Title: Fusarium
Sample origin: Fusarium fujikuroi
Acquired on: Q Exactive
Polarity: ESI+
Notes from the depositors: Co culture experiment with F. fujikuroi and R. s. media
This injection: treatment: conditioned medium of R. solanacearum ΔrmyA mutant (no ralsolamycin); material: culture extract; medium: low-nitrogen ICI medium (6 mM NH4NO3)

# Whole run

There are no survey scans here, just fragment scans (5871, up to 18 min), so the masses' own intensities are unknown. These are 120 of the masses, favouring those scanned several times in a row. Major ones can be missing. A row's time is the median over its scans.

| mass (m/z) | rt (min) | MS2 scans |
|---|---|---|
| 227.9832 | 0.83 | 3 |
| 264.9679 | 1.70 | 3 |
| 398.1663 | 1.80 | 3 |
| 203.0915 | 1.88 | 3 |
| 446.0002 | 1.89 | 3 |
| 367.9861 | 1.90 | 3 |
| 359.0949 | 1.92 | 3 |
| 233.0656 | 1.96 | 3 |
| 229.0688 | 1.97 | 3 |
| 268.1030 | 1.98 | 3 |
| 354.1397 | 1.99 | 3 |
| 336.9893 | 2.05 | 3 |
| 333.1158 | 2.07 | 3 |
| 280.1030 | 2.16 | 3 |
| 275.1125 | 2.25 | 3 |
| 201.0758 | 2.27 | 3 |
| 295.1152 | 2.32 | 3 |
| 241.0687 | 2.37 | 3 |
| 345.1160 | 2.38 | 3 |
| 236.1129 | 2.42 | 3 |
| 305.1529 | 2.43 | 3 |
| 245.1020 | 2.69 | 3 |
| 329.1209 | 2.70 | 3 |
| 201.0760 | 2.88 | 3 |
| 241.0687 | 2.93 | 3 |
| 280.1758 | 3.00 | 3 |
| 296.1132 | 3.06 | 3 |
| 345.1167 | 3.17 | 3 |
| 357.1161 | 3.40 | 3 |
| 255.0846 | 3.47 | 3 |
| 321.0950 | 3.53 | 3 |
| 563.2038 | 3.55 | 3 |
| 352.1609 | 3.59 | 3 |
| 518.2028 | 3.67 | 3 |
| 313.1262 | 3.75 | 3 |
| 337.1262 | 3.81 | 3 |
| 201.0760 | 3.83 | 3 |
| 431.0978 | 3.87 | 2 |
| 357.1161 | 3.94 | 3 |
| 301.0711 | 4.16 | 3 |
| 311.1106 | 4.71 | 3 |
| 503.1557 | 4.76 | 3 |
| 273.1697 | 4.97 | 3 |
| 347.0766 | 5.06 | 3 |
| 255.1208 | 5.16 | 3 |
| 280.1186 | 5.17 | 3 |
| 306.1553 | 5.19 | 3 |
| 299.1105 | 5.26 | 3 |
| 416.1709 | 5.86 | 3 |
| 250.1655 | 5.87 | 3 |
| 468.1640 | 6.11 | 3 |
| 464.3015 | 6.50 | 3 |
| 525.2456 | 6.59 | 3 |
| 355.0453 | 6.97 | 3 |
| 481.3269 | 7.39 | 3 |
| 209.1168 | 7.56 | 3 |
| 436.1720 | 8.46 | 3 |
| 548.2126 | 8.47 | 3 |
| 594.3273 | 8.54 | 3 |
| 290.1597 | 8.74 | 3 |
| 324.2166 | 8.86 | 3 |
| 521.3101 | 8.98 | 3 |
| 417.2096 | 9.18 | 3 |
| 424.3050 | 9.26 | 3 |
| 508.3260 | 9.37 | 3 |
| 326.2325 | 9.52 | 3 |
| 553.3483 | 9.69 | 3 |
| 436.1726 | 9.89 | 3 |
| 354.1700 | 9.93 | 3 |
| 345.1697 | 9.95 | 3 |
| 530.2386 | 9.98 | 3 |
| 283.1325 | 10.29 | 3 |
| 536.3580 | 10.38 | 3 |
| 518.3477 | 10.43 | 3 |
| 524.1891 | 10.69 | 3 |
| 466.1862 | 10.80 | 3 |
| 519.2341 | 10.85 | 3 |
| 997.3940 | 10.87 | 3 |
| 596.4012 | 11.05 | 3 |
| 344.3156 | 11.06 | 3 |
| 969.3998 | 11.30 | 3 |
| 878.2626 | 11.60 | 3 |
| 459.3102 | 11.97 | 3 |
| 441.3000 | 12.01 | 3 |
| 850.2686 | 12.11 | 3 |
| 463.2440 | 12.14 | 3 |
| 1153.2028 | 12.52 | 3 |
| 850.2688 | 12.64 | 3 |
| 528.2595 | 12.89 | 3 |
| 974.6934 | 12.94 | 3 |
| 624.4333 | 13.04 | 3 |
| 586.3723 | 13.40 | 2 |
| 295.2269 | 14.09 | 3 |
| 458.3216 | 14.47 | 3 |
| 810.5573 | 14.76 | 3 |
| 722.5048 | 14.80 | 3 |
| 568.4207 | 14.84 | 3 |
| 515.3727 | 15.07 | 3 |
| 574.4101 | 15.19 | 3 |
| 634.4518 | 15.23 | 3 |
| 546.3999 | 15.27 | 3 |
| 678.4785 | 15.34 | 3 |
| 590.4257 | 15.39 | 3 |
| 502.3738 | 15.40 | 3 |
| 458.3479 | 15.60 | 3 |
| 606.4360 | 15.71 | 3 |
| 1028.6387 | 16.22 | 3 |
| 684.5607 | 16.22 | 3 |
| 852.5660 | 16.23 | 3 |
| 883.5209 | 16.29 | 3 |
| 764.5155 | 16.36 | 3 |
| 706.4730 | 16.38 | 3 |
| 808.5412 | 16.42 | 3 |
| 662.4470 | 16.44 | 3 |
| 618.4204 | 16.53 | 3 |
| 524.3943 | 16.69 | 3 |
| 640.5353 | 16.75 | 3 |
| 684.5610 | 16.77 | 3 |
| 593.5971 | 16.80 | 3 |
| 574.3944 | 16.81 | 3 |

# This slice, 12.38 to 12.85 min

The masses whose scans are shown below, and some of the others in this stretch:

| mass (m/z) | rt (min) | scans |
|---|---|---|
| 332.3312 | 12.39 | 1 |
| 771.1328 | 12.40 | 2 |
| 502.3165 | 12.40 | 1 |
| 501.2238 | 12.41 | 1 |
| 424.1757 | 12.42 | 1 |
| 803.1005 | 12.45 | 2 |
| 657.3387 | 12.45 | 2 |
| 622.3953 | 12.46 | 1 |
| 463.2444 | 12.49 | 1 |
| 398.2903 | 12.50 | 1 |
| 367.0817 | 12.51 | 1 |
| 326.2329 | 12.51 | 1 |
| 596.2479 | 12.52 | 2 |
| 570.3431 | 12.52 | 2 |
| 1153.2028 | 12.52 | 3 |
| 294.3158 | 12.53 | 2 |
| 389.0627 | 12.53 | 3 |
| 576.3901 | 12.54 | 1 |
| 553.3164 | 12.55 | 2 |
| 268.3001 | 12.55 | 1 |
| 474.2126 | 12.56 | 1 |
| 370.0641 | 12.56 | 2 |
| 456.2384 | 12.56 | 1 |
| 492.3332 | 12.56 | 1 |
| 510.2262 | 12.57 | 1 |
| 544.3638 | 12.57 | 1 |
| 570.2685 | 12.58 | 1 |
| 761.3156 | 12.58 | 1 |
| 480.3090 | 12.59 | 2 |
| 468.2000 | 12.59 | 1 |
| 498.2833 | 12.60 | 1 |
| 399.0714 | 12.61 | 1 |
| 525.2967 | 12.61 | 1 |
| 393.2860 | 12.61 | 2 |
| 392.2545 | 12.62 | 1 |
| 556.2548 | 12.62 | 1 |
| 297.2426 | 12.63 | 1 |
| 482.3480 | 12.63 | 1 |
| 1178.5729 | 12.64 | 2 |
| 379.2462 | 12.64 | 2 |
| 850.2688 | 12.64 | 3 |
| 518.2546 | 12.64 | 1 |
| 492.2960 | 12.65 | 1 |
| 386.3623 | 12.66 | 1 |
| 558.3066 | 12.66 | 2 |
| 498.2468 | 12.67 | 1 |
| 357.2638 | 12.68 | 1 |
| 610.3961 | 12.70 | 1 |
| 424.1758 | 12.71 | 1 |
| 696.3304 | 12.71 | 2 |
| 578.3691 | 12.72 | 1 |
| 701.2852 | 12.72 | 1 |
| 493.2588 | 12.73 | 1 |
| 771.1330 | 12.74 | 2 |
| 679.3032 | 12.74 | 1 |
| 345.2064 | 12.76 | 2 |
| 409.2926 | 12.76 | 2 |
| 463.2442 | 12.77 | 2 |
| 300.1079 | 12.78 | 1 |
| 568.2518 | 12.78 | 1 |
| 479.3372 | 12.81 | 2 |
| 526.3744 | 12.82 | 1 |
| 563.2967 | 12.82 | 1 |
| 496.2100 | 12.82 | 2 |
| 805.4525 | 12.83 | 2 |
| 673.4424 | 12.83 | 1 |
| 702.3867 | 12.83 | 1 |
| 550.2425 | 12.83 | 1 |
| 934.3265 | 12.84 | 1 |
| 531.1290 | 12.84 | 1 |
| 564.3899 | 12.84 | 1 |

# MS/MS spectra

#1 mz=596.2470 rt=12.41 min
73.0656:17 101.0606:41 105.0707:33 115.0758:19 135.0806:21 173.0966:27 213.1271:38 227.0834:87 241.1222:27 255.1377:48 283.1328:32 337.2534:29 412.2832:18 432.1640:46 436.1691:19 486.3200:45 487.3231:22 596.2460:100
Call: C30H39NNaO10+; most likely C30H39NO10 as [M+Na]+. No structure assigned. Another ion of the same compound would help confirm this.
Peaks:
596.2460: C30H39NNaO10+ precursor
432.1640: C20H27NNaO8+
337.2534: C24H33O+
255.1377: C15H20NaO2+
241.1222: C16H17O2+
173.0966: C12H13O+
135.0806: C9H11O+
115.0758: C6H11O2+
105.0707: C8H9+
101.0606: C5H9O2+
73.0656: C4H9O+

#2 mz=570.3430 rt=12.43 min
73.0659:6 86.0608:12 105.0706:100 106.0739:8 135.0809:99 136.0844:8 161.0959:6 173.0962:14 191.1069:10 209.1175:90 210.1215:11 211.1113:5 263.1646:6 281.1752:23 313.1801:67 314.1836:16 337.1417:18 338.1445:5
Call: By mass alone: 135.0809 C9H11O+, 105.0706 C8H9+, 86.0608 C4H8NO+.

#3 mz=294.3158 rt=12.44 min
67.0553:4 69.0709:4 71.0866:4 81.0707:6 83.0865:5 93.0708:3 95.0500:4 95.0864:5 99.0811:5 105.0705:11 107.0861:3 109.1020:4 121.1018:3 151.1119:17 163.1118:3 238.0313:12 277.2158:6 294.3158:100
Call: By mass alone: 109.1020 C8H13+, 95.0864 C7H11+, 93.0708 C7H9+, 83.0865 C6H11+, 81.0707 C6H9+.

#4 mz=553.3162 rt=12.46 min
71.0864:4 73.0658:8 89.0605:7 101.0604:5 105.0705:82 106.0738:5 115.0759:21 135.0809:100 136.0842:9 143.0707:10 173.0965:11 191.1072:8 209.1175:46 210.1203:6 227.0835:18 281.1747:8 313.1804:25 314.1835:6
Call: By mass alone: 143.0707 C7H11O3+, 135.0809 C9H11O+, 115.0759 C6H11O2+, 105.0705 C8H9+, 89.0605 C4H9O2+, 73.0658 C4H9O+.

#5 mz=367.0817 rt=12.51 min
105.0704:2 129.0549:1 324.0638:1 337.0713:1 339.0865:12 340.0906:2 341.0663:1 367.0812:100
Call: Best ion formula, uncertain: C20H15O7+.
Peaks:
367.0812: C20H15O7+ precursor
341.0663: C18H13O7+ loss of C2H2
339.0865: C19H15O6+ loss of CO
337.0713: C19H13O6+ loss of CH2O
105.0704: C8H9+

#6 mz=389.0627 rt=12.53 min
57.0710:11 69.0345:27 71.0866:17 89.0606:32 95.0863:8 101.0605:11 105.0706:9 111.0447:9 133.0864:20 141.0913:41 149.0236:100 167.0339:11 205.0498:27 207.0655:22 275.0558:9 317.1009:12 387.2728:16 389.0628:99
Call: C17H18KO8+; most likely C17H18O8 as [M+K]+. No structure assigned.
Peaks:
389.0628: C17H18KO8+ precursor
275.0558: C14H11O6+
207.0655: C11H11O4+
205.0498: C11H9O4+
167.0339: C8H7O4+
149.0236: C8H5O3+
141.0913: C8H13O2+
133.0864: C6H13O3+
111.0447: C6H7O2+
105.0706: C8H9+
101.0605: C5H9O2+
95.0863: C7H11+
89.0606: C4H9O2+
71.0866: C5H11+
69.0345: C4H5O+
57.0710: C4H9+

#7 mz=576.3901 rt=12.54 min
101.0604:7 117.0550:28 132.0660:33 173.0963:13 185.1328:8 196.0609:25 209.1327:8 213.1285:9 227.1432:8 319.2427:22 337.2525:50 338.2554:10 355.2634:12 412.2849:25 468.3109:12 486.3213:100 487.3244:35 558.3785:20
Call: Formula only (level 4): ion C33H54NO7+; adduct uncertain.
Peaks:
558.3785: C33H52NO6+ loss of H2O
486.3213: C29H44NO5+ loss of C4H10O2
468.3109: C26H44O7+•
412.2849: C26H38NO3+
355.2634: C24H35O2+
337.2525: C24H33O+
227.1432: C16H19O+
213.1285: C15H17O+
209.1327: C16H17+
196.0609: C9H10NO4+
185.1328: C14H17+
173.0963: C12H13O+
132.0660: C5H10NO3+
117.0550: C5H9O3+
101.0604: C5H9O2+

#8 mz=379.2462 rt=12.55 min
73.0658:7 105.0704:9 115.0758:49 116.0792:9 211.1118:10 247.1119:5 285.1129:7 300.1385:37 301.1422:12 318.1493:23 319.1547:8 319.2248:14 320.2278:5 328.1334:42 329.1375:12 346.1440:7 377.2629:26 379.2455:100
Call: By mass alone: 115.0758 C6H11O2+, 105.0704 C8H9+, 73.0658 C4H9O+.

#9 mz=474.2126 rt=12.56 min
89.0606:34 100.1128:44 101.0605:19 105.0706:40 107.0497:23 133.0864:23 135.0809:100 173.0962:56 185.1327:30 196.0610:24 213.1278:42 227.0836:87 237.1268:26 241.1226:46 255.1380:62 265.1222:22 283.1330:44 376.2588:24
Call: C25H32NO8+; most likely C25H31NO8 as [M+H]+. No structure assigned.
Peaks:
283.1330: C18H19O3+
265.1222: C18H17O2+
255.1380: C17H19O2+
241.1226: C16H17O2+
213.1278: C15H17O+
196.0610: C9H10NO4+
185.1327: C14H17+
173.0962: C12H13O+
135.0809: C9H11O+
133.0864: C6H13O3+
107.0497: C7H7O+
105.0706: C8H9+
101.0605: C5H9O2+
100.1128: C6H14N+
89.0606: C4H9O2+
Structure candidates for C25H31NO8 [M+H]+, most likely first:
CC=C(C=C(C)C=C(C)C=CC=C(C)C(=O)C12OC1C(O)(CCOC(C)=O)NC2=O)C(=O)OC (in silico): 10%
none of these: 90%

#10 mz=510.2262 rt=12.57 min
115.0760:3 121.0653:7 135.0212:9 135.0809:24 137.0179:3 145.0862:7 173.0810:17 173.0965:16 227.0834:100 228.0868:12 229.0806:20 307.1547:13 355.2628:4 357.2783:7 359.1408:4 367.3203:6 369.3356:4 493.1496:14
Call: Best ion formula, uncertain: C26H37ClNO7+.
Peaks:
307.1547: C17H23O5+
227.0834: C12H16ClO2+
173.0965: C12H13O+
173.0810: C8H13O4+
145.0862: C7H13O3+
135.0809: C9H11O+
135.0212: C5H8ClO2+
121.0653: C8H9O+

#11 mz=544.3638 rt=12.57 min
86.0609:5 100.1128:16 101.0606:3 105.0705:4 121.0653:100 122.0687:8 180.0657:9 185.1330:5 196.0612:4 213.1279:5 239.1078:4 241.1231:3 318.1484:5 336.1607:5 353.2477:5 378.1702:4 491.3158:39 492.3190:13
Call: Ranked ion formulas (unconfirmed): C32H50NO6+, score 0.72. Under C32H50NO6+: fragments: 491.3158 C32H43O4+, 353.2477 C24H33O2+, 213.1279 C15H17O+, 185.1330 C14H17+, 180.0657 C9H10NO3+, 121.0653 C8H9O+, 105.0705 C8H9+, 100.1128 C6H14N+, 86.0609 C4H8NO+.

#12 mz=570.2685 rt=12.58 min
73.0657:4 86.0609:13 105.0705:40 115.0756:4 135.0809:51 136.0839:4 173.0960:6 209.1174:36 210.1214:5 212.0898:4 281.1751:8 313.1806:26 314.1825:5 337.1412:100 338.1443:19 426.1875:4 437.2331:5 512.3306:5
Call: By mass alone: 135.0809 C9H11O+, 105.0705 C8H9+, 86.0609 C4H8NO+.

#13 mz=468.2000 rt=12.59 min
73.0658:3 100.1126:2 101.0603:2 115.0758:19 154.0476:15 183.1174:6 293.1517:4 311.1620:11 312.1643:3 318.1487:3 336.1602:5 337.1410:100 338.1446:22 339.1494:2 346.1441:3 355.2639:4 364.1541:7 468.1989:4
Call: C24H31NNaO7+; most likely C24H31NO7 as [M+Na]+. No structure assigned.
Peaks:
468.1989: C24H31NNaO7+ precursor
337.1410: C19H22NaO4+
336.1602: C21H22NO3+
311.1620: C18H24NaO3+
183.1174: C14H15+
154.0476: C5H9NNaO3+
115.0758: C6H11O2+

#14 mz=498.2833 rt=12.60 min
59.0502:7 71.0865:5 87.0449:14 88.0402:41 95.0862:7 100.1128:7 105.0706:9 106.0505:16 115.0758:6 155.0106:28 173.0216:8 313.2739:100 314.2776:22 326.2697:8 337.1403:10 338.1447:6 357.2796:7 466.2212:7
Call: Likely the lipid LPS 16:0 (C22H44NO9P, [M+H]+).
Peaks:
326.2697: C19H36NO3+
313.2739: C19H37O3+
173.0216: C3H10O6P+
155.0106: C3H8O5P+
115.0758: C6H11O2+
106.0505: C3H8NO3+
105.0706: C8H9+
100.1128: C6H14N+
95.0862: C7H11+
88.0402: C3H6NO2+
87.0449: C4H7O2+
71.0865: C5H11+
59.0502: C3H7O+

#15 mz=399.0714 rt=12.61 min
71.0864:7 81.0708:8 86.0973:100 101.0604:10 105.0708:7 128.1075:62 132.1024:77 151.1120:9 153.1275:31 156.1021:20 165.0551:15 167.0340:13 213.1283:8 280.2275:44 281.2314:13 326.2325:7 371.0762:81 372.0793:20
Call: By mass alone: 132.1024 C6H14NO2+, 128.1075 C7H14NO+, 105.0708 C8H9+, 101.0604 C5H9O2+, 86.0973 C5H12N+, 81.0708 C6H9+, 71.0864 C5H11+. Ranked ion formulas (unconfirmed): C12H19N2O11S+, score 0.30; C20H20BrN2O2+, score 0.08.

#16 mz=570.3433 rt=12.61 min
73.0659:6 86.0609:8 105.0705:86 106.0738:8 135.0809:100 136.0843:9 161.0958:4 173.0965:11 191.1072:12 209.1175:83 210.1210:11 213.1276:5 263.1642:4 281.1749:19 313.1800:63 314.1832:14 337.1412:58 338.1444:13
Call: By mass alone: 135.0809 C9H11O+, 105.0705 C8H9+, 86.0609 C4H8NO+.

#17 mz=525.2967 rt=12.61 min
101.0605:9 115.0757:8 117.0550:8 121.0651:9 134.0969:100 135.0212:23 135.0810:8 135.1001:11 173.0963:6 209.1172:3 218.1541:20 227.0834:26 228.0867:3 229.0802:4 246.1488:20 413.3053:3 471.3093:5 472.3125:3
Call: By mass alone: 135.0810 C9H11O+, 134.0969 C9H12N+, 121.0651 C8H9O+, 117.0550 C5H9O3+, 115.0757 C6H11O2+, 101.0605 C5H9O2+.

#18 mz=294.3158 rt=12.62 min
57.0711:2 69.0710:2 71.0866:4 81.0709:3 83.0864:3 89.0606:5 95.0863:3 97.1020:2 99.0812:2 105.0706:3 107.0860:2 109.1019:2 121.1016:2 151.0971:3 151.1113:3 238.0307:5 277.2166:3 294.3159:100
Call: By mass alone: 109.1019 C8H13+, 97.1020 C7H13+, 95.0863 C7H11+, 89.0606 C4H9O2+, 83.0864 C6H11+, 81.0709 C6H9+. Often a marker: 89.0606 (polyethylene glycol unit); isomers are possible.

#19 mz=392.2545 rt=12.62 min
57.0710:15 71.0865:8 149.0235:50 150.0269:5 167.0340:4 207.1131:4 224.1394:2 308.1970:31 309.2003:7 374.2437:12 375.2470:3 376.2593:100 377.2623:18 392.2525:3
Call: Best ion formula, uncertain: C21H34N3O4+. The call may need more than this one scan.

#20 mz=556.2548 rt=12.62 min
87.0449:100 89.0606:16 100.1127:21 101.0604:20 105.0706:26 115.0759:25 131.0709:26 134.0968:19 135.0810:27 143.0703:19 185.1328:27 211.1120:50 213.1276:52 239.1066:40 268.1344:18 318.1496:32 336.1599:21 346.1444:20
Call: Ranked ion formulas (unconfirmed): C30H38NO9+, score 0.61. Under C30H38NO9+: assigned product ions: 346.1444 C22H20NO3+, 336.1599 C21H22NO3+, 318.1496 C21H20NO2+, 268.1344 C17H18NO2+, 239.1066 C16H15O2+, 213.1276 C15H17O+, 211.1120 C15H15O+, 185.1328 C14H17+, 143.0703 C7H11O3+, 135.0810 C9H11O+, 134.0968 C9H12N+, 131.0709 C6H11O3+, 115.0759 C6H11O2+, 105.0706 C8H9+, 101.0604 C5H9O2+, 100.1127 C6H14N+, 89.0606 C4H9O2+, 87.0449 C4H7O2+.

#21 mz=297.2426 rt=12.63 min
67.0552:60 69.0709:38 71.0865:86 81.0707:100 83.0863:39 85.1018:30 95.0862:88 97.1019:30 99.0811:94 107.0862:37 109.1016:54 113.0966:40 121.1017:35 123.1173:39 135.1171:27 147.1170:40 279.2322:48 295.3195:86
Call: Composition C18H33O3+; not identified further.
Peaks:
279.2322: C18H31O2+ loss of H2O
147.1170: C11H15+
135.1171: C10H15+
123.1173: C9H15+
121.1017: C9H13+
113.0966: C7H13O+
109.1016: C8H13+
107.0862: C8H11+
99.0811: C6H11O+
97.1019: C7H13+
95.0862: C7H11+
85.1018: C6H13+
83.0863: C6H11+
81.0707: C6H9+
71.0865: C5H11+
69.0709: C5H9+
67.0552: C5H7+

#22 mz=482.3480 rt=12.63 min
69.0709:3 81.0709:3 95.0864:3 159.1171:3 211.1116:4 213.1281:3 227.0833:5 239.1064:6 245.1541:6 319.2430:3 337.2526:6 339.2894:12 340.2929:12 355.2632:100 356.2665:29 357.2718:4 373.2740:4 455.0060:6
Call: C27H48NO6+; most likely C27H44O6 as [M+NH4]+. No structure assigned. Class: Steroids and steroid derivatives.
Peaks:
373.2740: C24H37O3+
355.2632: C24H35O2+
339.2894: C21H39O3+
337.2526: C24H33O+
245.1541: C16H21O2+
239.1064: C16H15O2+
Structure candidates for C27H44O6 [M+NH4]+, most likely first:
CCC(=O)OC1CCC2(C)C(C1)CC(O)C1C2CC(O)C2(C)C(C(C)CCC(=O)O)CCC12 (in silico): 15%
CC(CCC(=O)O)C1CCC2C3C(O)CC4CC(OCC5CO5)CCC4(C)C3CC(O)C12C: 4%
none of these: 81%

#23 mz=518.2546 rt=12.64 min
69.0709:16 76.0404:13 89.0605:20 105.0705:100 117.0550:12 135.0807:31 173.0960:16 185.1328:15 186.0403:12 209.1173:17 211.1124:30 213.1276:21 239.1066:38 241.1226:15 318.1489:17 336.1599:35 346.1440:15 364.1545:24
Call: By mass alone: 117.0550 C5H9O3+, 105.0705 C8H9+, 89.0605 C4H9O2+. Often a marker: 89.0605 (polyethylene glycol unit); isomers are possible. Ranked ion formulas (unconfirmed): C31H36NO6+, score 0.33.

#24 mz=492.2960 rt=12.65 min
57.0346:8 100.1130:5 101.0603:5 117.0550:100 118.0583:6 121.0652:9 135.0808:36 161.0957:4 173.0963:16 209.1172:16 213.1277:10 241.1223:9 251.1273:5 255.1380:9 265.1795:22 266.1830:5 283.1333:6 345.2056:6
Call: By mass alone: 135.0808 C9H11O+, 121.0652 C8H9O+, 117.0550 C5H9O3+, 100.1130 C6H14N+.

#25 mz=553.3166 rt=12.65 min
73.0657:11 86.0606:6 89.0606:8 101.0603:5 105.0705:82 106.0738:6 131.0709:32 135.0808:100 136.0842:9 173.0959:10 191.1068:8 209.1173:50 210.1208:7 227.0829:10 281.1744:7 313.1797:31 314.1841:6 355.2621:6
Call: By mass alone: 135.0808 C9H11O+, 131.0709 C6H11O3+, 105.0705 C8H9+, 101.0603 C5H9O2+, 89.0606 C4H9O2+, 86.0606 C4H8NO+, 73.0657 C4H9O+.

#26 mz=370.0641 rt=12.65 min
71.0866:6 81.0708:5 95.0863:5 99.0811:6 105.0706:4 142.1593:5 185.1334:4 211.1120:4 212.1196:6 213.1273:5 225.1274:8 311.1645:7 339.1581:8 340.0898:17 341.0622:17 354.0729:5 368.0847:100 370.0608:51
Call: By mass alone: 142.1593 C9H20N+, 99.0811 C6H11O+, 95.0863 C7H11+.

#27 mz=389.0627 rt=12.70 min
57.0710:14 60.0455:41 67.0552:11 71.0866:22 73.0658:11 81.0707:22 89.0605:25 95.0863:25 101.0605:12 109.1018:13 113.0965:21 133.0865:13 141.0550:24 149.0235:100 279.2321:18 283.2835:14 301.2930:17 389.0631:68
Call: C17H18KO8+; most likely C17H18O8 as [M+K]+. No structure assigned. A better scan would help confirm this.
Peaks:
389.0631: C17H18KO8+ precursor
149.0235: C8H5O3+
141.0550: C7H9O3+
133.0865: C6H13O3+
113.0965: C7H13O+
109.1018: C8H13+
101.0605: C5H9O2+
95.0863: C7H11+
89.0605: C4H9O2+
81.0707: C6H9+
73.0658: C4H9O+
71.0866: C5H11+
67.0552: C5H7+
57.0710: C4H9+

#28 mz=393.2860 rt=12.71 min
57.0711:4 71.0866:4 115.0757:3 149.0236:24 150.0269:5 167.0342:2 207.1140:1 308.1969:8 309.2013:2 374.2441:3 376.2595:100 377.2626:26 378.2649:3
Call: Best ion formula, uncertain: C21H37N4O3+.
Peaks:
376.2595: C21H34N3O3+ loss of NH3
308.1969: C16H26N3O3+ loss of C5H11N
149.0236: C8H5O3+
Structure candidates for C21H33N3O3 [M+NH4]+, most likely first:
CC(C)(C)C(=O)Nc1cc(NC(=O)C(C)(C)C)cc(NC(=O)C(C)(C)C)c1: 25%
none of these: 75%

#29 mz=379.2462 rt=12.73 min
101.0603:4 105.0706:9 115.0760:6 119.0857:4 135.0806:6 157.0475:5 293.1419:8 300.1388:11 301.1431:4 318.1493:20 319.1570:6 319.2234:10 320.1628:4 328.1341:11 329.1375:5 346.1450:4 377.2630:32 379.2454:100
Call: Composition C20H36NaO5+; not identified further. Another ion of the same compound would help confirm this.

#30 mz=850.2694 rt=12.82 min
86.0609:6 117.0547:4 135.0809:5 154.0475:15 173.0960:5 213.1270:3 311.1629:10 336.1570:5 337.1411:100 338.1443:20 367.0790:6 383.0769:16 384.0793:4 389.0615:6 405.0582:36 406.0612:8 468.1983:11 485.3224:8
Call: By mass alone: 135.0809 C9H11O+, 86.0609 C4H8NO+.

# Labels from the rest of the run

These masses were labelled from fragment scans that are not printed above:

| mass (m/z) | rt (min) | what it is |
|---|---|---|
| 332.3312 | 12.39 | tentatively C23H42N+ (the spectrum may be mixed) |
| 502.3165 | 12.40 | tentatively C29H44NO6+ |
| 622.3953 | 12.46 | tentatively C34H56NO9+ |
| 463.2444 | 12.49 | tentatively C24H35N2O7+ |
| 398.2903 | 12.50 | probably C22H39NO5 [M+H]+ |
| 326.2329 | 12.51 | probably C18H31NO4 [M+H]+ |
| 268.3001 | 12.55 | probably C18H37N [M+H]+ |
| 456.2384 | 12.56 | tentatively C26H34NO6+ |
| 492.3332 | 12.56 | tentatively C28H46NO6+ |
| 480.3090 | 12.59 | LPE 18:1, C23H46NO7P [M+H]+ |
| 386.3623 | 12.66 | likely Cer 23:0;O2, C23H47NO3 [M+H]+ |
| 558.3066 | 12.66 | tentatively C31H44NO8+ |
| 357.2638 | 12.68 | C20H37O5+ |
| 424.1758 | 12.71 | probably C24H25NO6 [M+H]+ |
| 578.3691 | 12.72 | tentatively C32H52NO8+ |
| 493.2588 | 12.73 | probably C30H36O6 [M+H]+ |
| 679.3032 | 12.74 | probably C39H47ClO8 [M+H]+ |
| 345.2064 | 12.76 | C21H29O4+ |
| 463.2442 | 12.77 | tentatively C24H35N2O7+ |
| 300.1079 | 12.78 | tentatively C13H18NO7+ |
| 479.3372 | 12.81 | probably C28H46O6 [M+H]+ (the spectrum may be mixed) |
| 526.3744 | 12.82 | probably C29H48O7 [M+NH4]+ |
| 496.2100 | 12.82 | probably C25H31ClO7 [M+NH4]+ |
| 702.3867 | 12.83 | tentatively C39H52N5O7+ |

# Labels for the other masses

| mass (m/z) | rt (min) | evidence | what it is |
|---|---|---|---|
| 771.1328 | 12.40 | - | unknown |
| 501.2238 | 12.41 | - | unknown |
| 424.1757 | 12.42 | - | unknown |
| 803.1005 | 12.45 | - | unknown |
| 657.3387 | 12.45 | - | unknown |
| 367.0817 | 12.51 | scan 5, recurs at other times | tentatively C20H15O7+ (perhaps background, or a peak's tail) |
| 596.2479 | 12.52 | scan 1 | probably C30H39NO10 [M+Na]+ |
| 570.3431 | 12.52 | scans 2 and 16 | unknown |
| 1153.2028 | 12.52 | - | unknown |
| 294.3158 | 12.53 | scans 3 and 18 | unknown |
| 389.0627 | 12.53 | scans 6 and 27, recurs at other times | probably C17H18O8 [M+K]+ (perhaps background, or a peak's tail) |
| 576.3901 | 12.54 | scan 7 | C33H54NO7+ |
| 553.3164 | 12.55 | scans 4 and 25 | unknown |
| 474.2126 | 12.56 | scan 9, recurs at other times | probably C25H31NO8 [M+H]+ (perhaps background, or a peak's tail) |
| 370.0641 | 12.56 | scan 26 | unknown |
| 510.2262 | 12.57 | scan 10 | tentatively C26H37ClNO7+ |
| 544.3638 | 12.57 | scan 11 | unknown |
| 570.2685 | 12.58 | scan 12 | unknown |
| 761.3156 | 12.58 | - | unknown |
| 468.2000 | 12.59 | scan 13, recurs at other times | probably C24H31NO7 [M+Na]+ (perhaps background, or a peak's tail) |
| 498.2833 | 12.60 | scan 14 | likely LPS 16:0, C22H44NO9P [M+H]+ |
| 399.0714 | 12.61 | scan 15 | unknown |
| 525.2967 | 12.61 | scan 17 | unknown |
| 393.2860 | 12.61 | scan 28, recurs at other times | tentatively C21H37N4O3+ (perhaps background, or a peak's tail) |
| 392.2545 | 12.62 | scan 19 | tentatively C21H34N3O4+ |
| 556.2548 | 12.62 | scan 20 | unknown |
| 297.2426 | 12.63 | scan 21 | C18H33O3+ |
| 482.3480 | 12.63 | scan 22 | probably C27H44O6 [M+NH4]+ |
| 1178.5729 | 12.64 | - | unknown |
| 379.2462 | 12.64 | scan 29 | probably C20H36NaO5+ |
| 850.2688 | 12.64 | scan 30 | unknown |
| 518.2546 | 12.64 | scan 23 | unknown |
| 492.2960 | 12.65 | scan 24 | unknown |
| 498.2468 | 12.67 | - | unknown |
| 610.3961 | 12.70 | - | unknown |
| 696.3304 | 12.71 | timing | probably [M+NH4]+ of the molecule that gives 679.3032 (C39H47ClO8) |
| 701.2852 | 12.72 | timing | probably [M+Na]+ of the molecule that gives 679.3032 (C39H47ClO8) |
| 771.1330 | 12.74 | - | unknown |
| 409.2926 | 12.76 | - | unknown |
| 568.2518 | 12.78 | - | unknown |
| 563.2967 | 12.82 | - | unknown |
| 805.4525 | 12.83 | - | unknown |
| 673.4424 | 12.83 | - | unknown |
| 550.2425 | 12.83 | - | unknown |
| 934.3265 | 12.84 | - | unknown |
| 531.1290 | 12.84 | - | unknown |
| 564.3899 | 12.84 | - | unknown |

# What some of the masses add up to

- At 12.74 min, 3 masses probably come from one molecule, C39H47ClO8: 679.3032 [M+H]+, 701.2852 [M+Na]+ and 696.3304 [M+NH4]+.